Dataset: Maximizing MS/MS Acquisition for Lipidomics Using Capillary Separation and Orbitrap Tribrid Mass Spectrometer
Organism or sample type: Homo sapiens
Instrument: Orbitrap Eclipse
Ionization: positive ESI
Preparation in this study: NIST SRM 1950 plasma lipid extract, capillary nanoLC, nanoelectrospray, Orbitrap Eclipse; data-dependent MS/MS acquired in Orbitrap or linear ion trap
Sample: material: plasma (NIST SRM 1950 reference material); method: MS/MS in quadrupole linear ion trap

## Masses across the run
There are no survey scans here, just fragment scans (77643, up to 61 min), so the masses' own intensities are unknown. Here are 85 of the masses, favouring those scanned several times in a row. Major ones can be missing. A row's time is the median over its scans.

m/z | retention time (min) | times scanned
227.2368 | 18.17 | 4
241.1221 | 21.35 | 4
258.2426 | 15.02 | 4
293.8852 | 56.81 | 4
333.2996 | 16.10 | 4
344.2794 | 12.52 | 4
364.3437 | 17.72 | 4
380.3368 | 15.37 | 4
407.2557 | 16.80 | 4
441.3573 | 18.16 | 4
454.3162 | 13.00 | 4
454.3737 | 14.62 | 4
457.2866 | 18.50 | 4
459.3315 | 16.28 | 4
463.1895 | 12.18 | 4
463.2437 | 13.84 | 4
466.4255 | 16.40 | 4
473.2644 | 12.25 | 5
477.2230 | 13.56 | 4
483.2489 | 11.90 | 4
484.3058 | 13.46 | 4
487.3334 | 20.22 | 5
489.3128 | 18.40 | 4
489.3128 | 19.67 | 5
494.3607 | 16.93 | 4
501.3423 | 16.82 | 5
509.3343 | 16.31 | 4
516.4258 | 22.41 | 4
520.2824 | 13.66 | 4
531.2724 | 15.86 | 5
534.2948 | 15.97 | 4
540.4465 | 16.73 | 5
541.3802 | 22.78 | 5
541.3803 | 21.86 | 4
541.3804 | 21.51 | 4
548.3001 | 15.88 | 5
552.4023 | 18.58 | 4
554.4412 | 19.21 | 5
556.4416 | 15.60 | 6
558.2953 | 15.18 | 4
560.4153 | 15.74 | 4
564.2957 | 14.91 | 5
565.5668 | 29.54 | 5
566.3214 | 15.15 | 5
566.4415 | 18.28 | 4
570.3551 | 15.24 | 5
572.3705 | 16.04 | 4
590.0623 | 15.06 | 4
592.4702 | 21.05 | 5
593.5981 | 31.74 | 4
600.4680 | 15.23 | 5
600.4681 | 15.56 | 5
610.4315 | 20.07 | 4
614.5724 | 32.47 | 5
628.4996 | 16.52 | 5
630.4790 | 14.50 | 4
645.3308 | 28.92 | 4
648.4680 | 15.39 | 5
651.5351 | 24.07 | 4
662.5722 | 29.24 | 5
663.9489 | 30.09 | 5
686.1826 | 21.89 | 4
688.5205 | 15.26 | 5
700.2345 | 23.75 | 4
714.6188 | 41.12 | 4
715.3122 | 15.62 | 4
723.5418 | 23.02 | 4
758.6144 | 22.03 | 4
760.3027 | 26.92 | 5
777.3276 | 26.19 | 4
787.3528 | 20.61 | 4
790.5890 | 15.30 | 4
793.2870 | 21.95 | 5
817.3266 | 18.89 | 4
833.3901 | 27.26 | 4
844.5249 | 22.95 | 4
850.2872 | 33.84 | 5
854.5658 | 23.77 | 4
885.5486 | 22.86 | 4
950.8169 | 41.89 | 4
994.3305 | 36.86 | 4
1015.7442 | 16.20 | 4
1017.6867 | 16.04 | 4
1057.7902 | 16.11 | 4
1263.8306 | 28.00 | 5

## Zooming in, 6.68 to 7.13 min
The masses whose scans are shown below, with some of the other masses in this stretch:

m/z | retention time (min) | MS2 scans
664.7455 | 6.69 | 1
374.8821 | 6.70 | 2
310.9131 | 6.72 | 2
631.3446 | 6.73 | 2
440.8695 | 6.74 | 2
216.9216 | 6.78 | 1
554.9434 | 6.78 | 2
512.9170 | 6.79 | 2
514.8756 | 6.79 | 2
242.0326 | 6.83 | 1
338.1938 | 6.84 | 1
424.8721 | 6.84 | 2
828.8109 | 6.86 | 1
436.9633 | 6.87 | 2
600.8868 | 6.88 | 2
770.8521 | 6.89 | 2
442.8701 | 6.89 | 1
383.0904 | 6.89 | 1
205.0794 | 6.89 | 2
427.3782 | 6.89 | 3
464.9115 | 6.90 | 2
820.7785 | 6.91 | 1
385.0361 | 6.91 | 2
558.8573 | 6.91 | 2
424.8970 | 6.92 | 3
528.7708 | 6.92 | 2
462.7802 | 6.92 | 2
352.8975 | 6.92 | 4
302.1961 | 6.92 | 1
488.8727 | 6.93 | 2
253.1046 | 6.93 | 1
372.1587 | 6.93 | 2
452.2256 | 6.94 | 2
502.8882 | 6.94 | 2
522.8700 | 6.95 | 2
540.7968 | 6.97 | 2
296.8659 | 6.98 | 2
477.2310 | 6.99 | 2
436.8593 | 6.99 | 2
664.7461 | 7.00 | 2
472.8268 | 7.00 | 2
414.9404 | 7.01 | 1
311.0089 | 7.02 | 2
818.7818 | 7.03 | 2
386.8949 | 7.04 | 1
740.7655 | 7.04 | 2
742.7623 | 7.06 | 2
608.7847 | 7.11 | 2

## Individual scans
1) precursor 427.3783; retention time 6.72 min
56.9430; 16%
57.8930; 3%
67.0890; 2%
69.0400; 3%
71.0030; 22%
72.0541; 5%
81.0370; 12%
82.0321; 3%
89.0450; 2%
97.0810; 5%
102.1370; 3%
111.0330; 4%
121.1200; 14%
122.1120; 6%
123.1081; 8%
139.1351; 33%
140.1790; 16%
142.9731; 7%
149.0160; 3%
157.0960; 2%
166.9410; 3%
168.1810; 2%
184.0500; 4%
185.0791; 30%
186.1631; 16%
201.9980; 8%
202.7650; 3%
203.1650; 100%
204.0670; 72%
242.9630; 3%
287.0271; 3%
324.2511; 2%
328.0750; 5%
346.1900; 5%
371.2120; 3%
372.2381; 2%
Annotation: The ion is C26H51O4+. A better scan would help confirm this. Some main peaks are unassigned, so the spectrum may be mixed.

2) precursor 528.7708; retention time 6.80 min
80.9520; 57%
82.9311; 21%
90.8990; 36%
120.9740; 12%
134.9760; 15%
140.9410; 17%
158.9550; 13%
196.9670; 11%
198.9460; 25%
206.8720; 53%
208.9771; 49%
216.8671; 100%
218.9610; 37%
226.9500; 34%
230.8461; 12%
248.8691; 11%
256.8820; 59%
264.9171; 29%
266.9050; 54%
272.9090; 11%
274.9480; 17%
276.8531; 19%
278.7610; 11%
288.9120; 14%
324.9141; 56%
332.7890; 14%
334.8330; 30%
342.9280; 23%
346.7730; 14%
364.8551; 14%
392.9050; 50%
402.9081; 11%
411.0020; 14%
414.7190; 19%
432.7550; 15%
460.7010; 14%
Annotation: Likely inorganic or metal-containing ion. Estimated probability 0.65.

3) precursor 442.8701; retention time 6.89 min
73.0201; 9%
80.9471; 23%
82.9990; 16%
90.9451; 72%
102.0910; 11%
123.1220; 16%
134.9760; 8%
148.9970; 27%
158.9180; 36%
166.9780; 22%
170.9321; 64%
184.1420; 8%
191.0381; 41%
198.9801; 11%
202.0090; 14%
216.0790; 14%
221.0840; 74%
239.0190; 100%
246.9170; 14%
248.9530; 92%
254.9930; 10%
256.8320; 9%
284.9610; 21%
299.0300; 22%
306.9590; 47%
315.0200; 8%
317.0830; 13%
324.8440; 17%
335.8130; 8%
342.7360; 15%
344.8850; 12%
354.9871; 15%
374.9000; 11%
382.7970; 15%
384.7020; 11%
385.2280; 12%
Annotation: Not annotated.

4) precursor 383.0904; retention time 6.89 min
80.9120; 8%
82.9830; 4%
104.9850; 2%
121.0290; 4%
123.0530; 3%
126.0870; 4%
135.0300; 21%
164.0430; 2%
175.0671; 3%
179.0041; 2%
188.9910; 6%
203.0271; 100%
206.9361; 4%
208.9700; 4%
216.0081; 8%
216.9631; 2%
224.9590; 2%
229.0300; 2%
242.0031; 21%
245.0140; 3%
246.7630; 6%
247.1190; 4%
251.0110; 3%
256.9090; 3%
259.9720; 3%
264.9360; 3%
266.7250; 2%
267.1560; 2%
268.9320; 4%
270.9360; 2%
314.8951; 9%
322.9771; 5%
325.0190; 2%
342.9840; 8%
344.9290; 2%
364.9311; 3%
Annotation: Neutral losses: C6H12O6 to 203.0271.

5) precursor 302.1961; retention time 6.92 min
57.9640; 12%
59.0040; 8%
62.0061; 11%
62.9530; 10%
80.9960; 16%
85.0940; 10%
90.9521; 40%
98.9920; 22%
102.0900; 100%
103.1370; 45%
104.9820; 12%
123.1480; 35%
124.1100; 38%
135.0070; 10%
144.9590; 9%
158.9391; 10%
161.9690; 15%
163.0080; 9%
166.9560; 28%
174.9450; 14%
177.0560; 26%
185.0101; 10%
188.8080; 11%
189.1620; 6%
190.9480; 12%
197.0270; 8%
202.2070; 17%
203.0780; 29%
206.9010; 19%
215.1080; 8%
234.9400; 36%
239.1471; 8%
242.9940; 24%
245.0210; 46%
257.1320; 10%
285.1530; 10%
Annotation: Best ion formula, uncertain: C15H28NO5+. Some main peaks are unassigned, so the spectrum may be mixed.

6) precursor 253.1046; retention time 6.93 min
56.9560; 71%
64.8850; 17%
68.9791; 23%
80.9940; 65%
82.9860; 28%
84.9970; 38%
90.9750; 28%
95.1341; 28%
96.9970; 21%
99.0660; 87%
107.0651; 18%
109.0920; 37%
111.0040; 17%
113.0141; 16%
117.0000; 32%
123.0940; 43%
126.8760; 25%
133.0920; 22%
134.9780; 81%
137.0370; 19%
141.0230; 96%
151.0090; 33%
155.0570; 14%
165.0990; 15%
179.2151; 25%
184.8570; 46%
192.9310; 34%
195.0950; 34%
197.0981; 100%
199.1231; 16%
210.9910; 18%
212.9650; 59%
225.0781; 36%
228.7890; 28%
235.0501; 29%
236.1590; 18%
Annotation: Best ion formula, uncertain: C9H13N6O3+. A better scan would help confirm this. Some main peaks are unassigned, so the spectrum may be mixed.

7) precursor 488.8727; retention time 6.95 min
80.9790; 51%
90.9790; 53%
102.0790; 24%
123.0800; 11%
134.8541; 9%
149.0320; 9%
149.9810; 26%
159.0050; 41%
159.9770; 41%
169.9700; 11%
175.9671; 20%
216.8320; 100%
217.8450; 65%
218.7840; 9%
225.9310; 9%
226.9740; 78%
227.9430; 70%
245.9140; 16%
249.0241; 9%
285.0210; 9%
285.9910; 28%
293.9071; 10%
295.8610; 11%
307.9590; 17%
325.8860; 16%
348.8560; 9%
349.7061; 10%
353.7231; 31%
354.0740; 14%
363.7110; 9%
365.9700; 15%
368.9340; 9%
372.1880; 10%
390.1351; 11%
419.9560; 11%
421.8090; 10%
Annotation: Likely inorganic or metal-containing ion. Estimated probability 0.65.

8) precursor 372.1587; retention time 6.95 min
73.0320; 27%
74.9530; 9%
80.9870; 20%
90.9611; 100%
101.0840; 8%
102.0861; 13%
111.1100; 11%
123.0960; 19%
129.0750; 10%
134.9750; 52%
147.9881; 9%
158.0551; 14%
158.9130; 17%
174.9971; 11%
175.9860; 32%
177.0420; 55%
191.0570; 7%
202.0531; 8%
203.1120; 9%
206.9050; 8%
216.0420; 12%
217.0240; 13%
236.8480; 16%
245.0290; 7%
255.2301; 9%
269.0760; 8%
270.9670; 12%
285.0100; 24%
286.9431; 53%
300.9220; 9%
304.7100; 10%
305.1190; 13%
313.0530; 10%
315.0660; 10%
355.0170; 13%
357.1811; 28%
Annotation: Best ion formula, uncertain: C19H23ClN5O+. A better scan would help confirm this. Some main peaks are unassigned, so the spectrum may be mixed.

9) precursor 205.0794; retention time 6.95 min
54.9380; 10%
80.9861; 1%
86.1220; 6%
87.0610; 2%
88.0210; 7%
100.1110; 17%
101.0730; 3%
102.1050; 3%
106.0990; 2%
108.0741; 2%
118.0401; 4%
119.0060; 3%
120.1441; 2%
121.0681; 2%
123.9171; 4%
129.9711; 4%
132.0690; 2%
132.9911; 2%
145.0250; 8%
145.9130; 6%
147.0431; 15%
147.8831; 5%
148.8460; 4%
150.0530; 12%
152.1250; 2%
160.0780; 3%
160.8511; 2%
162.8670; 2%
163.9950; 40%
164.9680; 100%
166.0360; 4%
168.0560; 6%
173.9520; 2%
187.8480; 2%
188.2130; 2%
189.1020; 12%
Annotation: Best ion formula, uncertain: C11H13N2S+. A better scan would help confirm this. Some main peaks are unassigned, so the spectrum may be mixed.

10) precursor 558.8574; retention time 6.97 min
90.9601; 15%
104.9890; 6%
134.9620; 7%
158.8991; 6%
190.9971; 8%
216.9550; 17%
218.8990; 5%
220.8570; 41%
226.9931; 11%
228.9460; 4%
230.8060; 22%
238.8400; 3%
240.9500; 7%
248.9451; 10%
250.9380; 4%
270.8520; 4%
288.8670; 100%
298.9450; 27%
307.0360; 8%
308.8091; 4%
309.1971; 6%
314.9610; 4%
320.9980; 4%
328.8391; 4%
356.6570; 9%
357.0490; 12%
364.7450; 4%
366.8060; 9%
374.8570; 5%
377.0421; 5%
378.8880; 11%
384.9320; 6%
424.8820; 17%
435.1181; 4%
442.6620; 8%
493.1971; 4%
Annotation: Likely inorganic or metal-containing ion. Estimated probability 0.65.

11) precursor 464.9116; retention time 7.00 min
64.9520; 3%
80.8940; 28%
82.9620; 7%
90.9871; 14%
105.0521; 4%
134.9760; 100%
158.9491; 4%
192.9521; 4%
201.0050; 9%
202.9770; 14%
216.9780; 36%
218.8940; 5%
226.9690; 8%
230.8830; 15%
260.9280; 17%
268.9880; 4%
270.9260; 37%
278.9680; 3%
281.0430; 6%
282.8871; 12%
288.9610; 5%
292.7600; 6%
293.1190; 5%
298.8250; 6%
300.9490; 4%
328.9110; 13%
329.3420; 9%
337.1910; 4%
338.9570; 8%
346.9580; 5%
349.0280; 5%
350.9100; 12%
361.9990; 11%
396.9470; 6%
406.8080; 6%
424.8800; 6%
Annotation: Likely inorganic or metal-containing ion. Estimated probability 0.65.

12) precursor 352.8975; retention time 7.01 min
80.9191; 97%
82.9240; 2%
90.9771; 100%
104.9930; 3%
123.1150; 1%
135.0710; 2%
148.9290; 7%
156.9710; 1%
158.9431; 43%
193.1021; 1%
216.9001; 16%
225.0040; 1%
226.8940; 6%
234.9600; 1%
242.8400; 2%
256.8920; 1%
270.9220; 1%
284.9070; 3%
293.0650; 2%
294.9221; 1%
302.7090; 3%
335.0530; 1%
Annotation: Likely inorganic or metal-containing ion. Estimated probability 0.65.

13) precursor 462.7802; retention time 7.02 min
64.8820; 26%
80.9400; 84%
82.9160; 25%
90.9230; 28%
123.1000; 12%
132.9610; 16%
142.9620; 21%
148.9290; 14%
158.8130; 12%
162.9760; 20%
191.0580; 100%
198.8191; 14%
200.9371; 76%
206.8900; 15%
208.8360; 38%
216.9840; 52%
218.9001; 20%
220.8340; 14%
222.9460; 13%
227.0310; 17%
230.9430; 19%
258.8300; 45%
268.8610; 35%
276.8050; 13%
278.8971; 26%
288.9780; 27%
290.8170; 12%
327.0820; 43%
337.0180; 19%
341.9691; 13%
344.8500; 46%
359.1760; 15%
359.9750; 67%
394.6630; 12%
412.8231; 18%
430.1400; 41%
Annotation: Likely inorganic or metal-containing ion. Estimated probability 0.65.

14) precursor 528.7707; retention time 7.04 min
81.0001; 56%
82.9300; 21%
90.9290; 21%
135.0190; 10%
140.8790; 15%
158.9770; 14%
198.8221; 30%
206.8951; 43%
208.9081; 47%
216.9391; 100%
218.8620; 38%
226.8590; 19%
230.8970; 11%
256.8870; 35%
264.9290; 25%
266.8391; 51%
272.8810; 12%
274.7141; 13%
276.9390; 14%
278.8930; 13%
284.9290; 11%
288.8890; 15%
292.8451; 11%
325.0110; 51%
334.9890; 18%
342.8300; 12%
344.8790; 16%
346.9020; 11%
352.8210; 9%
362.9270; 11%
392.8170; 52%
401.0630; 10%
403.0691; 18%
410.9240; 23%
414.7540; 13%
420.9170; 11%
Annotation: Likely inorganic or metal-containing ion. Estimated probability 0.65.

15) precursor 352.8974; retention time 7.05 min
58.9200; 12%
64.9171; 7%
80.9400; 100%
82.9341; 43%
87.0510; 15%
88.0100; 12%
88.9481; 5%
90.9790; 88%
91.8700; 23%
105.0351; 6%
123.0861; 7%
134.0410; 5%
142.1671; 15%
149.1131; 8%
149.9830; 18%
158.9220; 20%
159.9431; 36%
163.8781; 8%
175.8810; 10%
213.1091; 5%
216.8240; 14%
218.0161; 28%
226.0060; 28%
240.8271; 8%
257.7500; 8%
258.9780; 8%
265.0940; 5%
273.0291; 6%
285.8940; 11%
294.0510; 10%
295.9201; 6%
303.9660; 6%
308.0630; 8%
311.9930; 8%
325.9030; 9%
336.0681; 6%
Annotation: Likely inorganic or metal-containing ion. Estimated probability 0.65.

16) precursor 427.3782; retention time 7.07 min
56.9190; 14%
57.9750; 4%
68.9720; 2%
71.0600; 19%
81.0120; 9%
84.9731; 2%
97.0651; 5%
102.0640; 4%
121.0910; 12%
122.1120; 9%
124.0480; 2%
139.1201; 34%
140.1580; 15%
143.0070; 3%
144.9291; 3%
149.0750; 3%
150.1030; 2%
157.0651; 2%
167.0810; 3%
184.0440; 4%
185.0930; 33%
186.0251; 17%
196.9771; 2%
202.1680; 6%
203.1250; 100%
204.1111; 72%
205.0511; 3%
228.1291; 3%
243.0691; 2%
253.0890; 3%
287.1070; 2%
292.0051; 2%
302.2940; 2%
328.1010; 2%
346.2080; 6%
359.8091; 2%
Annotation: The ion is C26H51O4+. A better scan would help confirm this. Some main peaks are unassigned, so the spectrum may be mixed.

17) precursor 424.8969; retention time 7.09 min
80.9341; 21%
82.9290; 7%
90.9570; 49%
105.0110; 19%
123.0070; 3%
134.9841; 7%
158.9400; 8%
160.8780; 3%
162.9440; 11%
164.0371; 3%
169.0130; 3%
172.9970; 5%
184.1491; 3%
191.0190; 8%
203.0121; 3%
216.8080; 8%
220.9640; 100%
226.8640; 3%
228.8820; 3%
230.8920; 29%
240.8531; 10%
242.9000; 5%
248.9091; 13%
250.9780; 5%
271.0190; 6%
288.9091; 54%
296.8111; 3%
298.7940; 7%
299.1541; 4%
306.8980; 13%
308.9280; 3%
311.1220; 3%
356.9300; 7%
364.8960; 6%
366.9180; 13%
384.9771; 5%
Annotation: Likely inorganic or metal-containing ion. Estimated probability 0.65.

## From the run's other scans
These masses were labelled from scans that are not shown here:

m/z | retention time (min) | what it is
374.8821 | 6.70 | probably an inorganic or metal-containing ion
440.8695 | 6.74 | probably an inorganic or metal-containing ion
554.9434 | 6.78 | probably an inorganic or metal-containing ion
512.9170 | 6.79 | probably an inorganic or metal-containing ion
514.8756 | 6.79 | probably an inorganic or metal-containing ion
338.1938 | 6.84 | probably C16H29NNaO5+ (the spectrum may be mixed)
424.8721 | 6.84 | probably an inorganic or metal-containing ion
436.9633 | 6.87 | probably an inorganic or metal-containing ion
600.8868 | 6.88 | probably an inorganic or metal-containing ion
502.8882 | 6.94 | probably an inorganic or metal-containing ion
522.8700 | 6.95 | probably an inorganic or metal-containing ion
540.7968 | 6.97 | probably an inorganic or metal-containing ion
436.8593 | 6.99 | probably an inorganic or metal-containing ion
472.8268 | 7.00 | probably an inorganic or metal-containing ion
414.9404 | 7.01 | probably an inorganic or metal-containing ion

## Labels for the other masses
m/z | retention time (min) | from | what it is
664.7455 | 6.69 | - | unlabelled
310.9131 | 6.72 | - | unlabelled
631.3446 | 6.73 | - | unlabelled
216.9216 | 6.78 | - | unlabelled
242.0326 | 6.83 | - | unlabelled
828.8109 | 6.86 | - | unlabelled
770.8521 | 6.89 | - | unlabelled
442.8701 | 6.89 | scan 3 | unlabelled
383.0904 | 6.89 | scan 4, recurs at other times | unlabelled (perhaps background, or a peak's tail)
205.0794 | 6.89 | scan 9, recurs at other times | tentatively C11H13N2S+ (the spectrum may be mixed) (perhaps background, or a peak's tail)
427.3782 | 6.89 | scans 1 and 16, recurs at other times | probably C26H51O4+ (the spectrum may be mixed) (perhaps background, or a peak's tail)
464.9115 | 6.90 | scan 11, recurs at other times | probably an inorganic or metal-containing ion (perhaps background, or a peak's tail)
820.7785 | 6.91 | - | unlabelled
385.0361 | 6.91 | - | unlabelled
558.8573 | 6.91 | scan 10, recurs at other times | probably an inorganic or metal-containing ion (perhaps background, or a peak's tail)
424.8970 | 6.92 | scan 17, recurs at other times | probably an inorganic or metal-containing ion (perhaps background, or a peak's tail)
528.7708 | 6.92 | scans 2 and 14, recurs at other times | probably an inorganic or metal-containing ion (perhaps background, or a peak's tail)
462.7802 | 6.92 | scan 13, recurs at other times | probably an inorganic or metal-containing ion (perhaps background, or a peak's tail)
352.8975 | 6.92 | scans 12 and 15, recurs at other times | probably an inorganic or metal-containing ion (perhaps background, or a peak's tail)
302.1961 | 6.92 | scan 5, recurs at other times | tentatively C15H28NO5+ (the spectrum may be mixed) (perhaps background, or a peak's tail)
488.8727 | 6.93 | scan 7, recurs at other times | probably an inorganic or metal-containing ion (perhaps background, or a peak's tail)
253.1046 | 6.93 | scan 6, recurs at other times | tentatively C9H13N6O3+ (the spectrum may be mixed) (perhaps background, or a peak's tail)
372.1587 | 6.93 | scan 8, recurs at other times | tentatively C19H23ClN5O+ (the spectrum may be mixed) (perhaps background, or a peak's tail)
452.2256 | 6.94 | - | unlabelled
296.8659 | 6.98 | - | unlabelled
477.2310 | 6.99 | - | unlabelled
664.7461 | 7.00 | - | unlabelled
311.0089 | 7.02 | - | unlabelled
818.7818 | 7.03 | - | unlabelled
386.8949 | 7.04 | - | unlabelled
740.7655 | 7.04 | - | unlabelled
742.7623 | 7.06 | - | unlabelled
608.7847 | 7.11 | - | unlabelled